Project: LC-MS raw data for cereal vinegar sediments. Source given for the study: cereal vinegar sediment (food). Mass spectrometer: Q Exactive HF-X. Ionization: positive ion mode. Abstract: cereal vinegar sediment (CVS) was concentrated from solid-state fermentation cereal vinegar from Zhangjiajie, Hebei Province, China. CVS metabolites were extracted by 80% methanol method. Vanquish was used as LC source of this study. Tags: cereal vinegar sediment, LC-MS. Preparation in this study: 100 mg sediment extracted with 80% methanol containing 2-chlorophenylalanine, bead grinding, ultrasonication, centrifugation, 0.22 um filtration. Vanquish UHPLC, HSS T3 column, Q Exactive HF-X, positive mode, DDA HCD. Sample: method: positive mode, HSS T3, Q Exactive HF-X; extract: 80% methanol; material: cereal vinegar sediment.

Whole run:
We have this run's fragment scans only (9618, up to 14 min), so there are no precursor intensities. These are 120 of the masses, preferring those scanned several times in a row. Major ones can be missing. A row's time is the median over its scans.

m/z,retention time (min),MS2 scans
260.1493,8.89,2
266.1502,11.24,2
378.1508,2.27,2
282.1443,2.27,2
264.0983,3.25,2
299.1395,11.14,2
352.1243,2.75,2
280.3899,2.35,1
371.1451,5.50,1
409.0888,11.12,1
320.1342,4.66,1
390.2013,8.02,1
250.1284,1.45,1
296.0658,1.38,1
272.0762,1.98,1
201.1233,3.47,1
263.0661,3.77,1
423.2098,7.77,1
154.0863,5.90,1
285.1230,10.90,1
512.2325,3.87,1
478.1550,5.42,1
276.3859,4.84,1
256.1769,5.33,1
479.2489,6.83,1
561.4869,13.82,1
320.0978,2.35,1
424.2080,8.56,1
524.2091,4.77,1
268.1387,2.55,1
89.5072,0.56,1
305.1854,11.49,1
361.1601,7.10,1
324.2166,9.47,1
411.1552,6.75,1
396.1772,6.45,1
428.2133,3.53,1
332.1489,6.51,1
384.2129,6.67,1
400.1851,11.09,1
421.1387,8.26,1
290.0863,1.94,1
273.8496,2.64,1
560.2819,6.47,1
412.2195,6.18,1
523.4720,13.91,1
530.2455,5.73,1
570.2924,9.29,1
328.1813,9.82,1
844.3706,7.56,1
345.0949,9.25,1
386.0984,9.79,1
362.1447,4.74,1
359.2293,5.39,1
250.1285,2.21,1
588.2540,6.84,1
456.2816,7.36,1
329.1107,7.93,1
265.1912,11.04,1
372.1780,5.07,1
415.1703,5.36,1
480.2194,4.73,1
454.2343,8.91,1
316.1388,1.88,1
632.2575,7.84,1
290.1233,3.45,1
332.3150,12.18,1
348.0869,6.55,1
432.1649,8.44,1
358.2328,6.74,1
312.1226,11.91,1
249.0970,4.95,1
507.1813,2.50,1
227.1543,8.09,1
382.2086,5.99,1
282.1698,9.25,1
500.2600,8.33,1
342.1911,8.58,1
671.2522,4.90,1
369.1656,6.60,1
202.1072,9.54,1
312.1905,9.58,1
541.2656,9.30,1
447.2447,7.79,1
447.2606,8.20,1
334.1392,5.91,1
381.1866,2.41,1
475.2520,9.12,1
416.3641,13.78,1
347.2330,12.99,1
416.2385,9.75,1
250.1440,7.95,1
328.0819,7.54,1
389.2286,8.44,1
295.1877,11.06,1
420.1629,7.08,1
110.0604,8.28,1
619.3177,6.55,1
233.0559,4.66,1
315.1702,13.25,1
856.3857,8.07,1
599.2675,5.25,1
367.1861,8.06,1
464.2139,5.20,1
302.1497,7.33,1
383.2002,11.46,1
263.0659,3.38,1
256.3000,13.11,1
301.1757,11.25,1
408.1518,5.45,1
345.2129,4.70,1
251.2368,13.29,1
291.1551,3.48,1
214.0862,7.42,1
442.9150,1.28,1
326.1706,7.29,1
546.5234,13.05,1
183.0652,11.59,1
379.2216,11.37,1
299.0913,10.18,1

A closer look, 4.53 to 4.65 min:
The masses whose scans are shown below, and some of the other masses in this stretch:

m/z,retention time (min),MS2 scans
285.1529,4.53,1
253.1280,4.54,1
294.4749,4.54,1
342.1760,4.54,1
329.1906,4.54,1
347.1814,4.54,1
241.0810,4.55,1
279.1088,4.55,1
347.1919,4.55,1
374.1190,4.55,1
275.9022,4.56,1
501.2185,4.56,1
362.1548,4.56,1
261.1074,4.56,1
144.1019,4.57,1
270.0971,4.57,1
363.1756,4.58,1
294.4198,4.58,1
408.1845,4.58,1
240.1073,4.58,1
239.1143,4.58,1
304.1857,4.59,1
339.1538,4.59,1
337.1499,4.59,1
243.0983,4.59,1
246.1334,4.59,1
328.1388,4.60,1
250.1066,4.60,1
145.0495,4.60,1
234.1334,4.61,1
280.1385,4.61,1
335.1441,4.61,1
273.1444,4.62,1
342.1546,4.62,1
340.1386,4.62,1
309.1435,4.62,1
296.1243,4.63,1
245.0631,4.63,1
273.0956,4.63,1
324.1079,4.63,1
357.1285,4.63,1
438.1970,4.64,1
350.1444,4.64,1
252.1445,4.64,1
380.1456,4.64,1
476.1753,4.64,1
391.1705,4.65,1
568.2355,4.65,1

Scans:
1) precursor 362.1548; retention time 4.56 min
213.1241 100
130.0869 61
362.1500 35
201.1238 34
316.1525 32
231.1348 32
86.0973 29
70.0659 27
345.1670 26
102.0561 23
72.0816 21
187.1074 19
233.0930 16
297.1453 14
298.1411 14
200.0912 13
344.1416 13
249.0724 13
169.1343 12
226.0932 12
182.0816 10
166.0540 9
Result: C14H24N3O8+; most likely C14H23N3O8 as [M+H]+. No structure assigned. Confidence 0.86.
Assigned peaks:
70.0659 C4H8N+
72.0816 C4H10N+
86.0973 C5H12N+
102.0561 C4H8NO2+
130.0869 C6H12NO2+
169.1343 C9H17N2O+
182.0816 C9H12NO3+
201.1238 C9H17N2O3+
213.1241 C10H17N2O3+
226.0932 C7H16NO7+
231.1348 C10H19N2O4+
233.0930 C12H13N2O3+
249.0724 C8H13N2O7+
298.1411 C13H20N3O5+
316.1525 C13H22N3O6+

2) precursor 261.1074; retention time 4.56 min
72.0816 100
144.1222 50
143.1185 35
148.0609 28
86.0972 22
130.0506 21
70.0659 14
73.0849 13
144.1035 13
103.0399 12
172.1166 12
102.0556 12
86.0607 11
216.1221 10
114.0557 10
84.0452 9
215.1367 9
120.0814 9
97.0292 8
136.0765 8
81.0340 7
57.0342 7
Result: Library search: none. Formula: undetermined. Fragments with one fitting formula: 143.1185 C7H15N2O+, 136.0765 C8H10NO+, 130.0506 C5H8NO3+, 120.0814 C8H10N+, 114.0557 C5H8NO2+, 103.0399 C4H7O3+, 102.0556 C4H8NO2+, 97.0292 C5H5O2+, 86.0972 C5H12N+, 86.0607 C4H8NO+, 84.0452 C4H6NO+, 81.0340 C5H5O+, 72.0816 C4H10N+, 70.0659 C4H8N+, 57.0342 C3H5O+. Possible markers: 86.0972 (leucine or isoleucine immonium).

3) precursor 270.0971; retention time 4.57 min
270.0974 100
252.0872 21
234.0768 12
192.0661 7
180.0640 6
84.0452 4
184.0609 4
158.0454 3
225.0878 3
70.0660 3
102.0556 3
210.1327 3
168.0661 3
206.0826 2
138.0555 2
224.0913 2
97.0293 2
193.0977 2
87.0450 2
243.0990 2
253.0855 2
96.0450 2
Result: Ion formula C12H16NO6+; adduct and structure open. Confidence 1.00.
Assigned peaks:
70.0660 C4H8N+
84.0452 C4H6NO+
87.0450 C4H7O2+
96.0450 C5H6NO+
97.0293 C5H5O2+
102.0556 C4H8NO2+
138.0555 C7H8NO2+
158.0454 C6H8NO4+
168.0661 C8H10NO3+
184.0609 C8H10NO4+
192.0661 C10H10NO3+
206.0826 C11H12NO3+
234.0768 C12H12NO4+
252.0872 C12H14NO5+
270.0974 precursor

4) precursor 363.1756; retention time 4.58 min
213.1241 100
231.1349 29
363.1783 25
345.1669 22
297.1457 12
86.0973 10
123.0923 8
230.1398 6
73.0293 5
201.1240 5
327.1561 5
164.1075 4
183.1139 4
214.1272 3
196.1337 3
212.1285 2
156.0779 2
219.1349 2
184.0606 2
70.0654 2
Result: C15H27N2O8+; most likely C15H26N2O8 as [M+H]+. No structure assigned. Confidence 0.83.
Assigned peaks:
73.0293 C3H5O2+
86.0973 C5H12N+
123.0923 C7H11N2+
201.1240 C9H17N2O3+
213.1241 C10H17N2O3+
230.1398 C11H20NO4+
231.1349 C10H19N2O4+
297.1457 C14H21N2O5+
327.1561 C15H23N2O6+
345.1669 C15H25N2O7+
363.1783 precursor

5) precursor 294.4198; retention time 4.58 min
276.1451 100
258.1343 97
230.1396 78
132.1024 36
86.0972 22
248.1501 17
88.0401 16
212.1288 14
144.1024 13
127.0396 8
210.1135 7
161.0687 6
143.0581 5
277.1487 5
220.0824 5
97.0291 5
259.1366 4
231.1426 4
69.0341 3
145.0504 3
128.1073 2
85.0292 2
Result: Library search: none. Formula: undetermined. Fragments with one fitting formula: 88.0401 C3H6NO2+, 86.0972 C5H12N+. Possible markers: 86.0972 (leucine or isoleucine immonium).

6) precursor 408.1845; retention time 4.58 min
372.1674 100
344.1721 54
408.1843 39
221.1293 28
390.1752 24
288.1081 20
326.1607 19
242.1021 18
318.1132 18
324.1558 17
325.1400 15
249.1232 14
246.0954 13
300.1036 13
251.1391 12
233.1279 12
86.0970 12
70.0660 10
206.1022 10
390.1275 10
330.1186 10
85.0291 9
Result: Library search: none. Formula: undetermined. Neutral losses: H2O to 390.1752. Fragments with one fitting formula: 86.0970 C5H12N+, 85.0291 C4H5O2+, 70.0660 C4H8N+.

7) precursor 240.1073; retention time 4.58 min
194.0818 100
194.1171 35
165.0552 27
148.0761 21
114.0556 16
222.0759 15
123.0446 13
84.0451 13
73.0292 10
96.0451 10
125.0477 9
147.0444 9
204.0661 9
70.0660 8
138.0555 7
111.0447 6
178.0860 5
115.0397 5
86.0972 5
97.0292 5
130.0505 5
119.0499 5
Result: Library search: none. Formula: undetermined. Fragments with one fitting formula: 138.0555 C7H8NO2+, 123.0446 C7H7O2+, 114.0556 C5H8NO2+, 111.0447 C6H7O2+, 97.0292 C5H5O2+, 96.0451 C5H6NO+, 86.0972 C5H12N+, 84.0451 C4H6NO+, 73.0292 C3H5O2+, 70.0660 C4H8N+.

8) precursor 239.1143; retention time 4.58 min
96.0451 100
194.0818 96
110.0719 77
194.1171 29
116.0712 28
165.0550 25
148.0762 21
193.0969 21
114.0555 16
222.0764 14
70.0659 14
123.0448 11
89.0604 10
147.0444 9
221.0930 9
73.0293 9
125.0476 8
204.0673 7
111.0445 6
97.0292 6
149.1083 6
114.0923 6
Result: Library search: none. Candidate ion formulas, none certain: C10H15N4O3+, score 0.14. Neutral losses: C5H7NO3 to 110.0719. Fragments with one fitting formula: 116.0712 C5H10NO2+, 114.0923 C6H12NO+, 114.0555 C5H8NO2+, 110.0719 C5H8N3+, 96.0451 C5H6NO+, 89.0604 C4H9O2+, 73.0293 C3H5O2+, 70.0659 C4H8N+. Possible markers: 110.0719 (histidine immonium).

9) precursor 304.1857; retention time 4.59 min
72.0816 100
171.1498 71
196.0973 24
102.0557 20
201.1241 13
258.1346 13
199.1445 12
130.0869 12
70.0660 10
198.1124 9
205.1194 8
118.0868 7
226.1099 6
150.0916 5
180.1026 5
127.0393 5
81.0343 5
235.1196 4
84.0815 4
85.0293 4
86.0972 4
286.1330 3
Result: C13H26N3O5+; most likely C13H25N3O5 as [M+H]+. No structure assigned. Confidence 0.78.
Assigned peaks:
70.0660 C4H8N+
72.0816 C4H10N+
81.0343 C5H5O+
102.0557 C4H8NO2+
118.0868 C5H12NO2+
127.0393 C6H7O3+
130.0869 C6H12NO2+
150.0916 C9H12NO+
171.1498 C9H19N2O+
180.1026 C10H14NO2+
196.0973 C10H14NO3+
199.1445 C10H19N2O2+
201.1241 C9H17N2O3+
205.1194 C8H17N2O4+
258.1346 C12H20NO5+

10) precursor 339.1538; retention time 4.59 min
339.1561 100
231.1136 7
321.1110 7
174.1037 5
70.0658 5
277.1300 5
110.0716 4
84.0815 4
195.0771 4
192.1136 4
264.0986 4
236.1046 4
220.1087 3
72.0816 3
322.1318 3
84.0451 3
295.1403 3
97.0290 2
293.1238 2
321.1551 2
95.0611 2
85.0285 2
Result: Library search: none. Formula: undetermined. Fragments with one fitting formula: 174.1037 C10H12N3+, 110.0716 C5H8N3+, 97.0290 C5H5O2+, 95.0611 C5H7N2+, 85.0285 C4H5O2+, 84.0815 C5H10N+, 84.0451 C4H6NO+, 72.0816 C4H10N+, 70.0658 C4H8N+. Possible markers: 110.0716 (histidine immonium), 84.0815 (lysine or pipecolate immonium), 84.0451 (glutamate or glutamine fragment).

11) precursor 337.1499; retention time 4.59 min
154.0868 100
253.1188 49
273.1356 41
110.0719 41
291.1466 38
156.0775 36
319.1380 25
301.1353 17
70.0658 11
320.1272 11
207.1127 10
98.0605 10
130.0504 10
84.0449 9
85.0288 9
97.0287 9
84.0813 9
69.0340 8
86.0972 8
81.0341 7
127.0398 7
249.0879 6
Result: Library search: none. Candidate ion formulas, none certain: C15H21N4O5+, score 0.88. Top candidate: [M+H]+ of C15H20N4O5. Under C15H21N4O5+: fragment formulas: 291.1466 C14H19N4O3+, 273.1356 C14H17N4O2+, 253.1188 C12H17N2O4+, 249.0879 C12H13N2O4+, 156.0775 C6H10N3O2+, 154.0868 C8H12NO2+, 130.0504 C5H8NO3+, 127.0398 C6H7O3+, 110.0719 C5H8N3+, 98.0605 C5H8NO+, 97.0287 C5H5O2+, 86.0972 C5H12N+, 85.0288 C4H5O2+, 84.0813 C5H10N+, 84.0449 C4H6NO+, 81.0341 C5H5O+, 70.0658 C4H8N+, 69.0340 C4H5O+. Neutral losses: CH2O2 to 291.1466, CH2O2 + H2O to 273.1356.

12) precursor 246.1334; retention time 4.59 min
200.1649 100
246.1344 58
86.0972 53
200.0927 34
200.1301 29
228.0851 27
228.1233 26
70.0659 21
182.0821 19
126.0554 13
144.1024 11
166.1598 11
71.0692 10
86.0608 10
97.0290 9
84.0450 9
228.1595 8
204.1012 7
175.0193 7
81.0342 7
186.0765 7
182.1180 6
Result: Ion formula C11H20NO5+; adduct and structure open. Confidence 1.00. Class: Carboxylic acids and derivatives.
Assigned peaks:
70.0659 C4H8N+
81.0342 C5H5O+
84.0450 C4H6NO+
86.0608 C4H8NO+
86.0972 C5H12N+
97.0290 C5H5O2+
126.0554 C6H8NO2+
144.1024 C7H14NO2+
182.0821 C9H12NO3+
182.1180 C10H16NO2+
186.0765 C8H12NO4+
200.0927 C9H14NO4+
200.1301 C10H18NO3+
228.1233 C11H18NO4+
246.1344 precursor

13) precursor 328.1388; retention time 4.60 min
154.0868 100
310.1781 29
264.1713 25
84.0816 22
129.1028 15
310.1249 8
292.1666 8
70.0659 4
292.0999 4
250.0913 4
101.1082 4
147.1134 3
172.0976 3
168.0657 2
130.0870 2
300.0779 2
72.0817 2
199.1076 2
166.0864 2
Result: Best ion formula, uncertain: C15H22NO7+. This ion alone may not settle the call. Confidence 0.53.
Assigned peaks:
70.0659 C4H8N+
84.0816 C5H10N+
154.0868 C8H12NO2+

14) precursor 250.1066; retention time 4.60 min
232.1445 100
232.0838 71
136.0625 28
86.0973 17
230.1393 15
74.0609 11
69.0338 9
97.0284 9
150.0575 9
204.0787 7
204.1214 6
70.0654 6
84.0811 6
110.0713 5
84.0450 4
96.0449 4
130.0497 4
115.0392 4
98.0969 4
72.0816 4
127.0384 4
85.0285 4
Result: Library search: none. Formula: undetermined. Fragments with one fitting formula: 136.0625 C5H6N5+, 86.0973 C5H12N+, 84.0811 C5H10N+, 74.0609 C3H8NO+, 70.0654 C4H8N+, 69.0338 C4H5O+. Possible markers: 136.0625 (protonated adenine), 86.0973 (leucine or isoleucine immonium).

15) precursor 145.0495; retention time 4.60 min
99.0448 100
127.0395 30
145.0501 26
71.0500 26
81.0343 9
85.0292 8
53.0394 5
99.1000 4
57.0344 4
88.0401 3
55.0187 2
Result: Ion formula C6H9O4+; adduct and structure open. Confidence 1.00.
Assigned peaks:
53.0394 C4H5+
71.0500 C4H7O+
81.0343 C5H5O+
85.0292 C4H5O2+
99.0448 C5H7O2+
127.0395 C6H7O3+
145.0501 precursor

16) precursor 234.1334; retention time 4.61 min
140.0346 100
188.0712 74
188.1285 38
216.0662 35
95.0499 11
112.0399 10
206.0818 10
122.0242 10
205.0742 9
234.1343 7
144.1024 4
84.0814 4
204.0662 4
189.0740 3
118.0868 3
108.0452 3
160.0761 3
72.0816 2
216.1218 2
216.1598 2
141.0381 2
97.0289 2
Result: Ion formula C10H20NO5+; adduct and structure open. Some main peaks are unassigned, so the spectrum may be mixed.

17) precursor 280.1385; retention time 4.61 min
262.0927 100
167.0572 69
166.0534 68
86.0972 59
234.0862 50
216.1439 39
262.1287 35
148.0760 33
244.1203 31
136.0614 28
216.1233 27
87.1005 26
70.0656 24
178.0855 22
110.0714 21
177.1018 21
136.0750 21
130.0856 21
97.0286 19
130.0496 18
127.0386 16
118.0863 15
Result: Best ion formula, uncertain: C11H22NO7+.

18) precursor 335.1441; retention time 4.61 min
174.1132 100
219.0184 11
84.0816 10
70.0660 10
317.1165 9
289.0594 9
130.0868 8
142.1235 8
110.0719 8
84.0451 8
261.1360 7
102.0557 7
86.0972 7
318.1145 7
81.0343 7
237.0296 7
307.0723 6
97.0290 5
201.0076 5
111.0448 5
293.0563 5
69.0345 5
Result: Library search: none. Candidate ion formulas, none certain: C13H23N2O8+, score 0.58. Top candidate: [M+H]+ of C13H22N2O8. Under C13H23N2O8+: peaks explained: 174.1132 C8H16NO3+, 142.1235 C8H16NO+, 130.0868 C6H12NO2+, 111.0448 C6H7O2+, 102.0557 C4H8NO2+, 97.0290 C5H5O2+, 86.0972 C5H12N+, 84.0816 C5H10N+, 84.0451 C4H6NO+, 81.0343 C5H5O+, 70.0660 C4H8N+, 69.0345 C4H5O+.

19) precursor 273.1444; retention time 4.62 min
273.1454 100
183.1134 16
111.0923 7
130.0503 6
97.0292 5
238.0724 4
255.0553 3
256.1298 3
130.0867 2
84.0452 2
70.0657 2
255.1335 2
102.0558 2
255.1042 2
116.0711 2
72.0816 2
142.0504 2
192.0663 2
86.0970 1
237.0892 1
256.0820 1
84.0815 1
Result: Ion formula C12H21N2O5+; adduct and structure open. Confidence 0.98.
Assigned peaks:
70.0657 C4H8N+
72.0816 C4H10N+
84.0452 C4H6NO+
84.0815 C5H10N+
86.0970 C5H12N+
97.0292 C5H5O2+
102.0558 C4H8NO2+
111.0923 C6H11N2+
116.0711 C5H10NO2+
130.0503 C5H8NO3+
130.0867 C6H12NO2+
142.0504 C6H8NO3+
183.1134 C9H15N2O2+
192.0663 C10H10NO3+
273.1454 precursor

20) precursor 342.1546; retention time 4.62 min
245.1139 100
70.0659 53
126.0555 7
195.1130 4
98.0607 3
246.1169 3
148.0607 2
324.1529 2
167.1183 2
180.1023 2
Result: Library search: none. Formula: undetermined. Fragments with one fitting formula: 126.0555 C6H8NO2+, 70.0659 C4H8N+. Possible markers: 70.0659 (proline immonium).

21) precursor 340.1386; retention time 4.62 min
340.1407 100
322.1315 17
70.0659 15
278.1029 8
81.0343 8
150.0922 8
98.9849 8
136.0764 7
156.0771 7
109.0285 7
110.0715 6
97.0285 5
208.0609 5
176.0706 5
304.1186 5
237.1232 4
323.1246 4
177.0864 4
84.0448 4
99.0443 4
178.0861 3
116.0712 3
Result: Best ion formula, uncertain: C16H22NO7+. Confidence 0.77.
Assigned peaks:
70.0659 C4H8N+
81.0343 C5H5O+
84.0448 C4H6NO+
97.0285 C5H5O2+
99.0443 C5H7O2+
109.0285 C6H5O2+
116.0712 C5H10NO2+
136.0764 C8H10NO+
150.0922 C9H12NO+
176.0706 C10H10NO2+
178.0861 C10H12NO2+
208.0609 C10H10NO4+
278.1029 C14H16NO5+
304.1186 C16H18NO5+
340.1407 precursor

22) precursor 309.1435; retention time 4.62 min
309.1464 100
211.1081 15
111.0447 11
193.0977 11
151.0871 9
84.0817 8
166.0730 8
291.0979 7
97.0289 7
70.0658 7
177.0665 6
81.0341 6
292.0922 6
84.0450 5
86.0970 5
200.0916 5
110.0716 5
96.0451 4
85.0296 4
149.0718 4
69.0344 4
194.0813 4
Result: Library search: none. Formula: undetermined. Fragments with one fitting formula: 166.0730 C6H8N5O+, 151.0871 C8H11N2O+, 111.0447 C6H7O2+, 110.0716 C5H8N3+, 97.0289 C5H5O2+, 96.0451 C5H6NO+, 86.0970 C5H12N+, 84.0817 C5H10N+, 84.0450 C4H6NO+, 81.0341 C5H5O+, 70.0658 C4H8N+, 69.0344 C4H5O+. Possible markers: 110.0716 (histidine immonium), 86.0970 (leucine or isoleucine immonium), 84.0817 (lysine or pipecolate immonium).

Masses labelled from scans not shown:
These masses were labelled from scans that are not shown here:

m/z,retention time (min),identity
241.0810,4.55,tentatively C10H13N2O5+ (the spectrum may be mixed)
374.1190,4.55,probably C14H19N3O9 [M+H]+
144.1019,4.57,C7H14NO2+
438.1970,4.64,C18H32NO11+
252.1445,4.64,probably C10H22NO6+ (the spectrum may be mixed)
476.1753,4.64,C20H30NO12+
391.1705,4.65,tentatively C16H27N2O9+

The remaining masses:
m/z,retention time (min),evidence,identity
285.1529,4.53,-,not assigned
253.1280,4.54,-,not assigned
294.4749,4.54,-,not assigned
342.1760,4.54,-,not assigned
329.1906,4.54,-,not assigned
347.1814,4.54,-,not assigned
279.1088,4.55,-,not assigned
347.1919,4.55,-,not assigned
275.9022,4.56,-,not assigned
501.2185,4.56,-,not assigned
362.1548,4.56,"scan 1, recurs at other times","probably C14H23N3O8 [M+H]+ (perhaps background, or a peak's tail)"
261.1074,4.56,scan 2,not assigned
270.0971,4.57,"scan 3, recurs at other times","C12H16NO6+ (perhaps background, or a peak's tail)"
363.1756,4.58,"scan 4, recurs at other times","probably C15H26N2O8 [M+H]+ (perhaps background, or a peak's tail)"
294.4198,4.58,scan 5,not assigned
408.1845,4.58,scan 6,not assigned
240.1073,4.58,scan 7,not assigned
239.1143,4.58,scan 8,not assigned
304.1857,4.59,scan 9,probably C13H25N3O5 [M+H]+
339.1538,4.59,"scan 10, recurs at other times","not assigned (perhaps background, or a peak's tail)"
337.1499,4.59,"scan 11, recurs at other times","not assigned (perhaps background, or a peak's tail)"
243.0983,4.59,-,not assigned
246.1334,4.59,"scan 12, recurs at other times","C11H20NO5+ (perhaps background, or a peak's tail)"
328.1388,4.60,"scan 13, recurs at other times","tentatively C15H22NO7+ (perhaps background, or a peak's tail)"
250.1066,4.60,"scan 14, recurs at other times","not assigned (perhaps background, or a peak's tail)"
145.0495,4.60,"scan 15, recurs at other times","C6H9O4+ (perhaps background, or a peak's tail)"
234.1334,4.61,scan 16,probably C10H20NO5+ (the spectrum may be mixed)
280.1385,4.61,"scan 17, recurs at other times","tentatively C11H22NO7+ (perhaps background, or a peak's tail)"
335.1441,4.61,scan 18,not assigned
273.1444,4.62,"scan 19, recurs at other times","C12H21N2O5+ (perhaps background, or a peak's tail)"
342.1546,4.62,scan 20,not assigned
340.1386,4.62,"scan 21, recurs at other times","tentatively C16H22NO7+ (perhaps background, or a peak's tail)"
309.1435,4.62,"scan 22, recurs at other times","not assigned (perhaps background, or a peak's tail)"
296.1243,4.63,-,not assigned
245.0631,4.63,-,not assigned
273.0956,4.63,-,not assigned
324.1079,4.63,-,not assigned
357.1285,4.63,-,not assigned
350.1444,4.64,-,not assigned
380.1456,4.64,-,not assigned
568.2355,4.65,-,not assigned